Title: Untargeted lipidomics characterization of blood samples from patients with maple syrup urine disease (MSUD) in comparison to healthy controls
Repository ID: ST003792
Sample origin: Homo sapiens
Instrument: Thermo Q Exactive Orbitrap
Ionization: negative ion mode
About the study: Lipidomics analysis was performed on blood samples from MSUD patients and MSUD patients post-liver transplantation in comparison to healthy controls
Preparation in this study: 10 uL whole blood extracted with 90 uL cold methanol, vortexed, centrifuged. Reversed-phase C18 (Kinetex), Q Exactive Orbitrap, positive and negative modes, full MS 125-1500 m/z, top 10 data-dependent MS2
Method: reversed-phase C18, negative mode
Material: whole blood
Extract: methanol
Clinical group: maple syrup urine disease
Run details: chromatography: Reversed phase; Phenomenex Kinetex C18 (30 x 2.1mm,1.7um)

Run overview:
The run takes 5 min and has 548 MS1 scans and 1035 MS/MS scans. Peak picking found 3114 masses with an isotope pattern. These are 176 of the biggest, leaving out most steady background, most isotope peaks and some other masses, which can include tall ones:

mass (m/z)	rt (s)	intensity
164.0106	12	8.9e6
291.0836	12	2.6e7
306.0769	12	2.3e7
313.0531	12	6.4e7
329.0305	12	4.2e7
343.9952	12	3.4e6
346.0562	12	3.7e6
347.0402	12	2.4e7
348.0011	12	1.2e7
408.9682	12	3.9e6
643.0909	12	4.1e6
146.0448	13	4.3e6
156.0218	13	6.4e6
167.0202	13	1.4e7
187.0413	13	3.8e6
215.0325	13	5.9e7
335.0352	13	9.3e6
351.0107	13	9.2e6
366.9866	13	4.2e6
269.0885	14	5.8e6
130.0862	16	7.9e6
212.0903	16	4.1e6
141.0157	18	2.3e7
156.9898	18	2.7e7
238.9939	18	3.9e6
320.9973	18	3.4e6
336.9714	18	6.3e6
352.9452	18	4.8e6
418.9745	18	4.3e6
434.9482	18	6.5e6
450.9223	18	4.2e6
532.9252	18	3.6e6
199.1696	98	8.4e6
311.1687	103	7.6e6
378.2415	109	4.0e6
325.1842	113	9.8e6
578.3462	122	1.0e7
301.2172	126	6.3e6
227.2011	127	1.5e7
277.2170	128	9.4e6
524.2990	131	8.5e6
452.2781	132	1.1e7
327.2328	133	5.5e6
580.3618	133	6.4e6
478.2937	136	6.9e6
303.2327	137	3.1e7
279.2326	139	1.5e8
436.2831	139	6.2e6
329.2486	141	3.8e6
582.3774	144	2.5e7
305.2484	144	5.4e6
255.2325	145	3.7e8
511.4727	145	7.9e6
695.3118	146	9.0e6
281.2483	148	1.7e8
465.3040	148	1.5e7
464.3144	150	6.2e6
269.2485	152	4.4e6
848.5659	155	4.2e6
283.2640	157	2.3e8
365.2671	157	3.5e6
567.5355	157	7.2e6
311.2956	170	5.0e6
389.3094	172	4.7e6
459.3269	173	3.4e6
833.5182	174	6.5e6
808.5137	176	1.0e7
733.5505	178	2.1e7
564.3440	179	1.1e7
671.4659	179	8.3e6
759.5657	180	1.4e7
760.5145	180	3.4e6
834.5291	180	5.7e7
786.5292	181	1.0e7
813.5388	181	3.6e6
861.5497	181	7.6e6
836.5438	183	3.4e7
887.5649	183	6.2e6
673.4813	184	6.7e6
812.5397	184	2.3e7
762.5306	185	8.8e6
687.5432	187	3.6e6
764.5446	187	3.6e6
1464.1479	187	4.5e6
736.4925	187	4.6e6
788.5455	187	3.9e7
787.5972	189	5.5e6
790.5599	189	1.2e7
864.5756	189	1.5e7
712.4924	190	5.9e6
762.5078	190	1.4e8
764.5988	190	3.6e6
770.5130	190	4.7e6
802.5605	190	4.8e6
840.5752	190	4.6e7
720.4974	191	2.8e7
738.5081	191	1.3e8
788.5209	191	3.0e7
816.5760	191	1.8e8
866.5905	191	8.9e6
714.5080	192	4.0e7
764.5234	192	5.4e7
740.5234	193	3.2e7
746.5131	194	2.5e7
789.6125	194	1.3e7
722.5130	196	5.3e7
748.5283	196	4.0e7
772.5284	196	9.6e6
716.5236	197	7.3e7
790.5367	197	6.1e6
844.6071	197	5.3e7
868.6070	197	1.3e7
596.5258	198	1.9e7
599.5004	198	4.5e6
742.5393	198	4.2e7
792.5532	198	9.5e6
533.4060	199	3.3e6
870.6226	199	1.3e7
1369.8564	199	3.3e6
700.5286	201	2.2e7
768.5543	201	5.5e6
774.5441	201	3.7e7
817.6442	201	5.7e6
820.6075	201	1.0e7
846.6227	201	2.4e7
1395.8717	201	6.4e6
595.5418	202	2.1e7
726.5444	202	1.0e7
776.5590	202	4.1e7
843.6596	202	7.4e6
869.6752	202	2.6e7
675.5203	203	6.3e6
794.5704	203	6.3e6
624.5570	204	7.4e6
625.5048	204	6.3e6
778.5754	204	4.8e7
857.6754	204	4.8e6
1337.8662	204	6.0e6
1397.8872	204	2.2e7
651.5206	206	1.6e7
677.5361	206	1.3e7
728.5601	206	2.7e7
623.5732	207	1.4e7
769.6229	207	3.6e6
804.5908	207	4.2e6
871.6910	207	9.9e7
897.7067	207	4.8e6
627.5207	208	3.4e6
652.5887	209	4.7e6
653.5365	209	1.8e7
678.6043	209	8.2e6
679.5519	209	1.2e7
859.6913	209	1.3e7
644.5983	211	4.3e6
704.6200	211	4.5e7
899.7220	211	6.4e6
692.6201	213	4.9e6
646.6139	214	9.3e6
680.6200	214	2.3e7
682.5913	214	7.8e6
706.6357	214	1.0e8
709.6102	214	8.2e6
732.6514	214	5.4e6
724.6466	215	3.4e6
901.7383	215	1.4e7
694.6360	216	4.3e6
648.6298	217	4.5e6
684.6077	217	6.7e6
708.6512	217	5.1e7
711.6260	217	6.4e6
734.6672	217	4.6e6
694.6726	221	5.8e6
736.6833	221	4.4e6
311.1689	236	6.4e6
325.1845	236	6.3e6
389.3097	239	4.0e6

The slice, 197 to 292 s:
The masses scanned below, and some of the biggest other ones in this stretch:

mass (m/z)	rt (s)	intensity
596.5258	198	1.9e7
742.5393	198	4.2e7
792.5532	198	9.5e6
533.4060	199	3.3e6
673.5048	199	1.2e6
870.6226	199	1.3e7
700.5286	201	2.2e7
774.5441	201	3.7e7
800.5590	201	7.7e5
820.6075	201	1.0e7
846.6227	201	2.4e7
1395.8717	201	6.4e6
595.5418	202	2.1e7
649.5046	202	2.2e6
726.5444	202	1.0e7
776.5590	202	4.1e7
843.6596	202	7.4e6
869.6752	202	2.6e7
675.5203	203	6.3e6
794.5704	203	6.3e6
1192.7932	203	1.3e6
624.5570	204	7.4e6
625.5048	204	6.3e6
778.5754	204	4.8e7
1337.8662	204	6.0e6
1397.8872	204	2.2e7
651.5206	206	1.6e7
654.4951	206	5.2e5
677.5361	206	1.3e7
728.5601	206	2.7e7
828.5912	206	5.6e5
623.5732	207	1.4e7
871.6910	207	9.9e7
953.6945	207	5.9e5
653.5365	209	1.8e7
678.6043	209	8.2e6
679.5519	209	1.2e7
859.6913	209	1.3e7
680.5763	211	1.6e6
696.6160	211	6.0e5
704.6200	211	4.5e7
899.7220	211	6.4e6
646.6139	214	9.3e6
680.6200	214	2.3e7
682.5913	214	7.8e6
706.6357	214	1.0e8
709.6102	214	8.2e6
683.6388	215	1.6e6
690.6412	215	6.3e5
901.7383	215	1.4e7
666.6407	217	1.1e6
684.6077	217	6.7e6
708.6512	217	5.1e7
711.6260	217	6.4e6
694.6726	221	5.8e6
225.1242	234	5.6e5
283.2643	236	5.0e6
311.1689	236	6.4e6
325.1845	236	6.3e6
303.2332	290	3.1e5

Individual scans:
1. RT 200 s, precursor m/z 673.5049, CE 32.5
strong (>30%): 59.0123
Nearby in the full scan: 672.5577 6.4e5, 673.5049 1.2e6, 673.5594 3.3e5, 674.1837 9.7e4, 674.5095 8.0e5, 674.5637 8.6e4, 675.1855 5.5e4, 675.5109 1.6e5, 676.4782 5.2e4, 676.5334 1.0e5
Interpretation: Tentative composition C41H69O7-. Much of the strong signal is not assigned to this ion.

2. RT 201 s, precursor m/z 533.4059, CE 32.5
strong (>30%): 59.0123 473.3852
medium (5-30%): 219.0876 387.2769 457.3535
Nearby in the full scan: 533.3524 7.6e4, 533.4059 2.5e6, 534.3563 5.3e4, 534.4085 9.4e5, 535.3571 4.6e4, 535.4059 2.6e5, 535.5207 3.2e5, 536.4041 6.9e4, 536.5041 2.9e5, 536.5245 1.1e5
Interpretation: Formula candidates: C30H53N4O4-, score 0.10.

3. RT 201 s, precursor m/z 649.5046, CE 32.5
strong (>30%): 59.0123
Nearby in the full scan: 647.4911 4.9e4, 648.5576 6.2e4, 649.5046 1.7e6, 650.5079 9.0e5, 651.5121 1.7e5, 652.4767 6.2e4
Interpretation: Tentative composition C39H69O7-. Much of the strong signal is not assigned to this ion.

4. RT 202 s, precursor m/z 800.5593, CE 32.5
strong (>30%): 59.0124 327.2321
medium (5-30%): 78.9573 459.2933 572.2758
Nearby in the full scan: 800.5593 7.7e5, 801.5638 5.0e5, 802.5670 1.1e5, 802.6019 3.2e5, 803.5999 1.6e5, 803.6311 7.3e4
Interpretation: Tentative composition C47H79NO7P-. A better scan would help confirm this.

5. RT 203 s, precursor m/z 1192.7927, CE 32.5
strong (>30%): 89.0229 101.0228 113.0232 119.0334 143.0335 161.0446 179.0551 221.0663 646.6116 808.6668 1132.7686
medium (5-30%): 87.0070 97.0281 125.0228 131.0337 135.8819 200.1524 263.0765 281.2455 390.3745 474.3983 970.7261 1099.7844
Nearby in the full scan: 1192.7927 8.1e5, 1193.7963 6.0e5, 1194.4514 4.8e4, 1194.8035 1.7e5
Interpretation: Tentatively iGb3Cer d18:1/24:1, CCCCCCCCC=CCCCCCCCCCCCCCC(=O)NC(COC1OC(CO)C(OC2OC(CO)C(O)C(OC3OC(CO)C(O)C(O)C3O)C2O)C(O)C1O)C(O)C=CCCCCCCCCCCCCC or a related isomer (C60H111NO18, [M+CH3COO]-). Estimated probability 0.52.
Annotated peaks:
  1132.7686 = C60H110NO18- (C2H4O2 lost)
  1099.7844 = C61H111O16- (CH3NO4 lost)
  808.6668 = C48H90NO8-
  263.0765 = C10H15O8-
  221.0663 = C8H13O7-
  179.0551 = C6H11O6-
  161.0446 = C6H9O5-
  131.0337 = C5H7O4-
  113.0232 = C5H5O3-

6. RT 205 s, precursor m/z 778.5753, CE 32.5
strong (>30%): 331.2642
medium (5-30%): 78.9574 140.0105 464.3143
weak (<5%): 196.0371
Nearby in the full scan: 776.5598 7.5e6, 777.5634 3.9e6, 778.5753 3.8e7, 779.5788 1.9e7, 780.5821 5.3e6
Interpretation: A weak lead: PE O-40:5, C45H82NO7P, [M-H]-. Estimated probability 0.52.
Annotated peaks:
  464.3143 = C23H47NO6P-
  331.2642 = C22H35O2-
  196.0371 = C5H11NO5P-
  140.0105 = C2H7NO4P-

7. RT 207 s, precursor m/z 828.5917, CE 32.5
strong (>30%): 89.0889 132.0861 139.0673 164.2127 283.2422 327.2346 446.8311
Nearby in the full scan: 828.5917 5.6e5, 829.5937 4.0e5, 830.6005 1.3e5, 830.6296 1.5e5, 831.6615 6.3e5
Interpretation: Tentative composition C49H83NO7P-.

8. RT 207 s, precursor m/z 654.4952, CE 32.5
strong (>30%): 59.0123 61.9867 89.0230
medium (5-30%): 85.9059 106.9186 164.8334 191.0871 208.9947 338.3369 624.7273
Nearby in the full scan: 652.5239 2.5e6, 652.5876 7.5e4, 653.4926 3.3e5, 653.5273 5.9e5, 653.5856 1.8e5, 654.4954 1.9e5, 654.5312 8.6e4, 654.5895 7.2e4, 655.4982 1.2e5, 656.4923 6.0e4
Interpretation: Tentative composition C37H68NO8-. Much of the strong signal is not assigned to this ion.

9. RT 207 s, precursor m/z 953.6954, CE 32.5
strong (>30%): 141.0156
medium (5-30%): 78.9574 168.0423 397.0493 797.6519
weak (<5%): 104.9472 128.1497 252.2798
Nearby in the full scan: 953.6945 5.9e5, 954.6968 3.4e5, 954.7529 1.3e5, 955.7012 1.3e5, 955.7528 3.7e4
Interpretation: Tentative composition C51H99N2NaO10P-. This ion alone may not settle the call. Estimated probability 0.84.

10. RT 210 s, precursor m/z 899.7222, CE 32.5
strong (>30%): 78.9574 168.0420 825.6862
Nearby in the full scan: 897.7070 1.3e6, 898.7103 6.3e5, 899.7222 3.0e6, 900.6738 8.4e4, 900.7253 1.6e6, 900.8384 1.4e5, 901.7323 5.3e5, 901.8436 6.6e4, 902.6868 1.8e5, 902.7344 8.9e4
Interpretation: Composition C51H100N2O8P-; not identified further.

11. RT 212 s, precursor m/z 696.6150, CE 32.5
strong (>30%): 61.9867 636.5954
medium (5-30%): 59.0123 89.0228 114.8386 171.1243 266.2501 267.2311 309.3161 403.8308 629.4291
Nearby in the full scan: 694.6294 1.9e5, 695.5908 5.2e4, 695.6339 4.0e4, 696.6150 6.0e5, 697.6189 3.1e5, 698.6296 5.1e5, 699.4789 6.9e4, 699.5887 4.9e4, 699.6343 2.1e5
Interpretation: Tentative composition C42H82NO6-. Much of the strong signal is not assigned to this ion.

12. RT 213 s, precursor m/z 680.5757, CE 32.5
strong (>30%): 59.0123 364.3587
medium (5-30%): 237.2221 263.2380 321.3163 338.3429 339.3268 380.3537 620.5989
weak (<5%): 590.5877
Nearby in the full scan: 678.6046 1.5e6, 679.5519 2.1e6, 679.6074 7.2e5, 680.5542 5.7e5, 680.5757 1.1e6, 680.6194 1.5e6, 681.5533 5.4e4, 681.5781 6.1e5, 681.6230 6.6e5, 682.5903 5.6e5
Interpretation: Composition C42H79ClNO3-; not identified further. This ion alone may not settle the call. The spectrum may be mixed.

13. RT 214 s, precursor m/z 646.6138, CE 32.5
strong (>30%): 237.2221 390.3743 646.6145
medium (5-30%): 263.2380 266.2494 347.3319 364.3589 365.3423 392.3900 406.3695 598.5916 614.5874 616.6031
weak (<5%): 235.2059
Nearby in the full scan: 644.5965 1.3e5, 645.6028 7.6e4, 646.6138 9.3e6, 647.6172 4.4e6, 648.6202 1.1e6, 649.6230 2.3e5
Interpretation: Composition C42H80NO3-; not identified further.

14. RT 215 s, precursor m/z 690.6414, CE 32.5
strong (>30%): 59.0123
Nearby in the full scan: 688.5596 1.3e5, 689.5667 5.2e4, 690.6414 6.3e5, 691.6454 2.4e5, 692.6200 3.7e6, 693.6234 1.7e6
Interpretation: Composition C44H84NO4-; not identified further. This ion alone may not settle the call. Much of the strong signal is not assigned to this ion.

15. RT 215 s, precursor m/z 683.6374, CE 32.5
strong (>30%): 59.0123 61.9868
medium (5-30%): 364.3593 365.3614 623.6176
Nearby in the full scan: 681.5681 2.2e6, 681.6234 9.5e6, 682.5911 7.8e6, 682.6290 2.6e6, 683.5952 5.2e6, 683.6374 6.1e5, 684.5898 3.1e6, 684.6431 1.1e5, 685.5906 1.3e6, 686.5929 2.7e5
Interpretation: Composition C42H84NO5-; not identified further. What was isolated is the M+1 isotope of that ion. The spectrum may be mixed.

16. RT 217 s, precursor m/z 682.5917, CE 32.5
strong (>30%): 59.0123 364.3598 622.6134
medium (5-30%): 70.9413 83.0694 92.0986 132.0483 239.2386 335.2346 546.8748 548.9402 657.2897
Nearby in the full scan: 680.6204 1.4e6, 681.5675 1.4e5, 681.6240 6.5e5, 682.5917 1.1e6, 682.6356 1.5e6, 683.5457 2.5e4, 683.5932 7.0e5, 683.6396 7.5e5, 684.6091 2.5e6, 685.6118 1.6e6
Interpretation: Comes out with scan 13, and the two masses fit one molecule, C42H81NO3, as [M-H]- there and [M+Cl]- here. The ion is then C42H81ClNO3-.

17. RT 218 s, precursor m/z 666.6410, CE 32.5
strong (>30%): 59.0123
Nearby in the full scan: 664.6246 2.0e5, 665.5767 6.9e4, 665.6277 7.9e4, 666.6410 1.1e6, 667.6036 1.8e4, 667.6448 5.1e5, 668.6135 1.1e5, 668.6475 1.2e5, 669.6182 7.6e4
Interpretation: Tentative composition C42H84NO4-. Much of the strong signal is not assigned to this ion.

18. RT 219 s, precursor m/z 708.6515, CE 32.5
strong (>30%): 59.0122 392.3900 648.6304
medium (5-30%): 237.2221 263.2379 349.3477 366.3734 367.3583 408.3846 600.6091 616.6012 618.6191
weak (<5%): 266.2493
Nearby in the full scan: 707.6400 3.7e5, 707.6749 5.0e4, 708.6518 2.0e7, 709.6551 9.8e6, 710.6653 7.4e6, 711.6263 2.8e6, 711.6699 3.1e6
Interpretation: Composition C44H86NO5-; not identified further.

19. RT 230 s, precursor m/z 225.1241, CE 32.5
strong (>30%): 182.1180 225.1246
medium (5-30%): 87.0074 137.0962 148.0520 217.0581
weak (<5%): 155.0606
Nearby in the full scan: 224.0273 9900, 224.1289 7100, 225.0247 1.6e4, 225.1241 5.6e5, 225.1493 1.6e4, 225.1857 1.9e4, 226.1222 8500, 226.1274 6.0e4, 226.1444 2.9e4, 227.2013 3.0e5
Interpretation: Likely formula C11H18N2O3 ([M-H]-, ion C11H17N2O3-). A better scan would help confirm this. Estimated probability 0.91.
Possible structures for C11H18N2O3 [M-H]- (probability):
  pentobarbital, CCCC(C)C1(CC)C(=O)NC(=O)NC1=O, p=24%
  Amobarbital, CCC1(CCC(C)C)C(=O)N=C(O)NC1=O, p=18%
  5-ethyl-5-pentan-3-yl-1,3-diazinane-2,4,6-trione, CCC(CC)C1(CC)C(=O)NC(=O)NC1=O, p=5%
  5-ethyl-5-pentyl-1,3-diazinane-2,4,6-trione, CCCCCC1(CC)C(=O)NC(=O)NC1=O, p=5%
  5-butyl-5-propyl-1,3-diazinane-2,4,6-trione, CCCCC1(CCC)C(=O)NC(=O)NC1=O, p=3%
  something else, p=45%
Annotated peaks:
  225.1246 = C11H17N2O3- precursor
  182.1180 = C10H16NO2- (HNCO lost)
  155.0606 = C10H7N2-
  148.0520 = C9H8O2-•
  137.0962 = C9H13O- (C2H4N2O2 lost)

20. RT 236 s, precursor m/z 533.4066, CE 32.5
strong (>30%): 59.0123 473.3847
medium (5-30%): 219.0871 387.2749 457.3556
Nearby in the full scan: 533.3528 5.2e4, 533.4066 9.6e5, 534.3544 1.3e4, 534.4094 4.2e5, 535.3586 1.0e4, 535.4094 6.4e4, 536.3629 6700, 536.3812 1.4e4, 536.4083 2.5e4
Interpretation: Neutral losses: C2H4O2 to 473.3847. Formula candidates: C30H53N4O4-, score 0.13.

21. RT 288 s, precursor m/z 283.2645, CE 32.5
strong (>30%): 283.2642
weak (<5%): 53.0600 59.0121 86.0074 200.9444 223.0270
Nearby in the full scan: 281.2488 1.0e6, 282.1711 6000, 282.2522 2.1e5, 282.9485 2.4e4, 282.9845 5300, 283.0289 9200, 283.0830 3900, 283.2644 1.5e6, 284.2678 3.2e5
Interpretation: Tentative composition C18H35O2-.

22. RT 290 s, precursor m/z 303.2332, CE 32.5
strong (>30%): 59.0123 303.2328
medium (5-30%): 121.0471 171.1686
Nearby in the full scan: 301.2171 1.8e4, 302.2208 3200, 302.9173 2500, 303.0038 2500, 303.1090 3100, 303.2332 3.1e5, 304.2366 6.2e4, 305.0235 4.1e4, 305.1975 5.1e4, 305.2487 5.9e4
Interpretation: Tentative composition C20H31O2-.

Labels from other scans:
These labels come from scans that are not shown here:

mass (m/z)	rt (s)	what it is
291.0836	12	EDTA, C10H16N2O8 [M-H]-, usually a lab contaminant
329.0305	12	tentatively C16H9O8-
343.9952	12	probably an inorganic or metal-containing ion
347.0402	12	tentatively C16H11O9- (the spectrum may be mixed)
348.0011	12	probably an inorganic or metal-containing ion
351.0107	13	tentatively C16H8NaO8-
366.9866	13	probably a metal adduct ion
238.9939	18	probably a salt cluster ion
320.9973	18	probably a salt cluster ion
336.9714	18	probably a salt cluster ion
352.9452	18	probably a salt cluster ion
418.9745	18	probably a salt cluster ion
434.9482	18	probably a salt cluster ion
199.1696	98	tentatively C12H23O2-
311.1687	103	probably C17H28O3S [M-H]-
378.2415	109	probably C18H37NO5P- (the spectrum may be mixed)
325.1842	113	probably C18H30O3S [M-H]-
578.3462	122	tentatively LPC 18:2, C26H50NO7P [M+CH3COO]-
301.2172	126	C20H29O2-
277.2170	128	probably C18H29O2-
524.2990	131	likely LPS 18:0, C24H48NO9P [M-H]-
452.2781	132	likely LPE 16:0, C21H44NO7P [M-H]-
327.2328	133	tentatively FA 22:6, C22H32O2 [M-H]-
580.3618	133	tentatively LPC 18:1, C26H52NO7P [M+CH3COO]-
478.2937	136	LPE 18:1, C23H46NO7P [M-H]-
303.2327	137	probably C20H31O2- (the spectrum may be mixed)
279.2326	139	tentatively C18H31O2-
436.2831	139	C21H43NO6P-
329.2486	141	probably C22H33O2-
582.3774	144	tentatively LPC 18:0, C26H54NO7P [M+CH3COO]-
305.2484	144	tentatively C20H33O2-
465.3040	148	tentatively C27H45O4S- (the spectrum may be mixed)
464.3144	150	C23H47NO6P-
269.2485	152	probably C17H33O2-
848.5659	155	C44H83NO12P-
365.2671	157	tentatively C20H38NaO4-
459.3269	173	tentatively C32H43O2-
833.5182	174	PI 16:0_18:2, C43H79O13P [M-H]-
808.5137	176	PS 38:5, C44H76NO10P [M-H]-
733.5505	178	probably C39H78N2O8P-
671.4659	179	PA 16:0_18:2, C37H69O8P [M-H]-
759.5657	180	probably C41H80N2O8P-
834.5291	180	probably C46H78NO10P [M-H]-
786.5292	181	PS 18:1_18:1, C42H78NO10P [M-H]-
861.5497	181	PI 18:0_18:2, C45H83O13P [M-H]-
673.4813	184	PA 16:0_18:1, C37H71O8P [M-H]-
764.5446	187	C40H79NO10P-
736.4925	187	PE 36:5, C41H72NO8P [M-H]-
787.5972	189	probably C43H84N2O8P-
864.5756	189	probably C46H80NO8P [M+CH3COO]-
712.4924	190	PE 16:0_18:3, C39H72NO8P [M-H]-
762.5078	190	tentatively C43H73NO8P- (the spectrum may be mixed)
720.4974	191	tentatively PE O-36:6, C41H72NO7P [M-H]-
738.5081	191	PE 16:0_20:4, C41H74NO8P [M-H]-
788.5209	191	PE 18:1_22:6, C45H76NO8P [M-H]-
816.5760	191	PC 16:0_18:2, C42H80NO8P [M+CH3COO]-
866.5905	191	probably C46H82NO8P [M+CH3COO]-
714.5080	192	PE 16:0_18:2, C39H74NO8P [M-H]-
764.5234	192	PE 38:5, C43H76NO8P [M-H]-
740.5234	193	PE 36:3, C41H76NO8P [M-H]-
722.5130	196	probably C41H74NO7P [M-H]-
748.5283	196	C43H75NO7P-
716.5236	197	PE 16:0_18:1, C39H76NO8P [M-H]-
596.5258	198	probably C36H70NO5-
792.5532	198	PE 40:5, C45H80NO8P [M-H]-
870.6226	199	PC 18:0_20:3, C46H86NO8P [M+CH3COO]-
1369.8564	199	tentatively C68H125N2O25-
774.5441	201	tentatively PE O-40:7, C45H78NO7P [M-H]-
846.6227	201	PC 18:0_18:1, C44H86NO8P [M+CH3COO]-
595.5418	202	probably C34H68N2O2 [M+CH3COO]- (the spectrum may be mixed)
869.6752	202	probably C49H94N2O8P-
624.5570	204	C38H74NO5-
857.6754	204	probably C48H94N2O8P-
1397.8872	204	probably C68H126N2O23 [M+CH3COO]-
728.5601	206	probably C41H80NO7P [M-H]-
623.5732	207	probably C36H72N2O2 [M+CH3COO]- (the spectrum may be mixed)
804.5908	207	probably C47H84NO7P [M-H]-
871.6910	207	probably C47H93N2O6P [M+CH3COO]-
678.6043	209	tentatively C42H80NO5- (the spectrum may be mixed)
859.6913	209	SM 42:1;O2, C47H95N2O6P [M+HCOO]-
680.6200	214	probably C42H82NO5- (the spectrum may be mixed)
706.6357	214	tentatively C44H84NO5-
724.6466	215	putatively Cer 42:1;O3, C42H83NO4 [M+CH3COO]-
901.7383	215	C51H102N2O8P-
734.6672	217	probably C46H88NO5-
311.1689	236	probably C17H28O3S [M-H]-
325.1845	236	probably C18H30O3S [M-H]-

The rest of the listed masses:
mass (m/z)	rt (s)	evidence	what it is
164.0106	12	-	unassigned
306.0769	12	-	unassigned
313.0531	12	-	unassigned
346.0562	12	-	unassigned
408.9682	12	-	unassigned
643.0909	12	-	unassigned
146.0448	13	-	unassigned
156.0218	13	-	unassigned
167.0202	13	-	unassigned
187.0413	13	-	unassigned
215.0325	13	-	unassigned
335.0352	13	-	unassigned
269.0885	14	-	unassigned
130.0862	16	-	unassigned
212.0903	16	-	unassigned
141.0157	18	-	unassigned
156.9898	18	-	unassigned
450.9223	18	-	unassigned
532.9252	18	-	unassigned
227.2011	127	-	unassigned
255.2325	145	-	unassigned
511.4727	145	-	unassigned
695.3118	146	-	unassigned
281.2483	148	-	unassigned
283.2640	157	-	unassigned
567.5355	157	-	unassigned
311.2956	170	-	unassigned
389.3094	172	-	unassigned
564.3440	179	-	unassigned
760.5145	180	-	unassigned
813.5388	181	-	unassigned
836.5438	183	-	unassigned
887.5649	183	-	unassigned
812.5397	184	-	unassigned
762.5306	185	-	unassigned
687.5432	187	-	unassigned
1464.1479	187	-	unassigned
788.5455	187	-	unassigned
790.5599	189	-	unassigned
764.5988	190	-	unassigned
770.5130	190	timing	probably [M-H-H2O]- of the molecule that gives 788.5209 (PE 18:1_22:6)
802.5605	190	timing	probably [M+HCOO]- of the molecule that gives 816.5760 (PC 16:0_18:2)
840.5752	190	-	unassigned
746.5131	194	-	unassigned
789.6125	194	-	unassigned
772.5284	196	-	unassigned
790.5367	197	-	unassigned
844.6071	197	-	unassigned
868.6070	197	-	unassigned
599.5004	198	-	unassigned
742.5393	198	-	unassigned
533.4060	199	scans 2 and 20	unassigned
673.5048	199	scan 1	tentatively C41H69O7- (the spectrum may be mixed)
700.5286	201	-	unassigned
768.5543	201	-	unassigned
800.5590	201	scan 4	tentatively C47H79NO7P-
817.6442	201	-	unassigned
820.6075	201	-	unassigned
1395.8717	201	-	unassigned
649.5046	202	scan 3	tentatively C39H69O7- (the spectrum may be mixed)
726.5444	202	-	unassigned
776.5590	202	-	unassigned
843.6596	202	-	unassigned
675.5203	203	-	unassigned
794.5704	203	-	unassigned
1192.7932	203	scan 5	tentatively iGb3Cer d18:1/24:1 or an isomer, C60H111NO18 [M+CH3COO]-
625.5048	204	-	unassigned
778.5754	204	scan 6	tentatively PE O-40:5, C45H82NO7P [M-H]-
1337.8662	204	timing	probably [M-H]- of the molecule that gives 1397.8872 (C68H126N2O23)
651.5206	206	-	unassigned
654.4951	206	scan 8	tentatively C37H68NO8- (the spectrum may be mixed)
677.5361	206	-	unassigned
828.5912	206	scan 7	tentatively C49H83NO7P-
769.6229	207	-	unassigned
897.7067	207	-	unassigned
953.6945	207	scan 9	tentatively C51H99N2NaO10P-
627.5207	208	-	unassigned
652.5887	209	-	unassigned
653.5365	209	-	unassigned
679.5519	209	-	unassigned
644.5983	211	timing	probably [M-H]- of the molecule that gives 680.5763 (C42H79NO3)
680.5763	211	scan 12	probably C42H79ClNO3- (the spectrum may be mixed), which with 644.5983 and 704.6200 fits [M+Cl]- of C42H79NO3
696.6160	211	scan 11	tentatively C42H82NO6- (the spectrum may be mixed)
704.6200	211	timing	probably [M+CH3COO]- of the molecule that gives 680.5763 (C42H79NO3)
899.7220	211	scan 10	probably C51H100N2O8P-
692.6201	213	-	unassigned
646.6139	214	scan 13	probably C42H80NO3-
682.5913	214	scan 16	tentatively C42H81ClNO3- (the spectrum may be mixed)
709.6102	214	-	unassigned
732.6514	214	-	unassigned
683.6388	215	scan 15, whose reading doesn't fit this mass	unassigned
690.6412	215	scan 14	probably C44H84NO4- (the spectrum may be mixed)
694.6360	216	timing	probably [M+HCOO]- of the molecule that gives 708.6512 (C42H83NO3)
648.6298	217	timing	probably [M-H]- of the molecule that gives 708.6512 (C42H83NO3)
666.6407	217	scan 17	tentatively C42H84NO4- (the spectrum may be mixed)
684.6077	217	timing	probably [M+Cl]- of the molecule that gives 708.6512 (C42H83NO3)
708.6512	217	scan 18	probably C44H86NO5-, which with 648.6298, 694.6360, 684.6077 and 711.6260 fits [M+CH3COO]- of C42H83NO3
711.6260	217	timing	probably [M+NO3]- of the molecule that gives 708.6512 (C42H83NO3)
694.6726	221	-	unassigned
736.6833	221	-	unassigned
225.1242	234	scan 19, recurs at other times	probably C11H18N2O3 [M-H]- (perhaps background, or a peak's tail)
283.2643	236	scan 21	tentatively C18H35O2-
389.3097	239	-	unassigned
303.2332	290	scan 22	tentatively C20H31O2-

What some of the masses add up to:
- At 191 s, 2 masses probably come from one molecule, PC 16:0_18:2 (C42H80NO8P): 816.5760 [M+CH3COO]- and 802.5605 [M+HCOO]-.
- At 191 s, 2 masses probably come from one molecule, PE 18:1_22:6 (C45H76NO8P): 788.5209 [M-H]- and 770.5130 [M-H-H2O]-.
- At 204 s, 2 masses probably come from one molecule, C68H126N2O23: 1397.8872 [M+CH3COO]- and 1337.8662 [M-H]-.
- At 211 s, 3 masses probably come from one molecule, C42H79NO3: 680.5763 [M+Cl]-, 644.5983 [M-H]- and 704.6200 [M+CH3COO]-.
- At 217 s, 5 masses probably come from one molecule, C42H83NO3: 708.6512 [M+CH3COO]-, 648.6298 [M-H]-, 694.6360 [M+HCOO]-, 684.6077 [M+Cl]- and 711.6260 [M+NO3]-.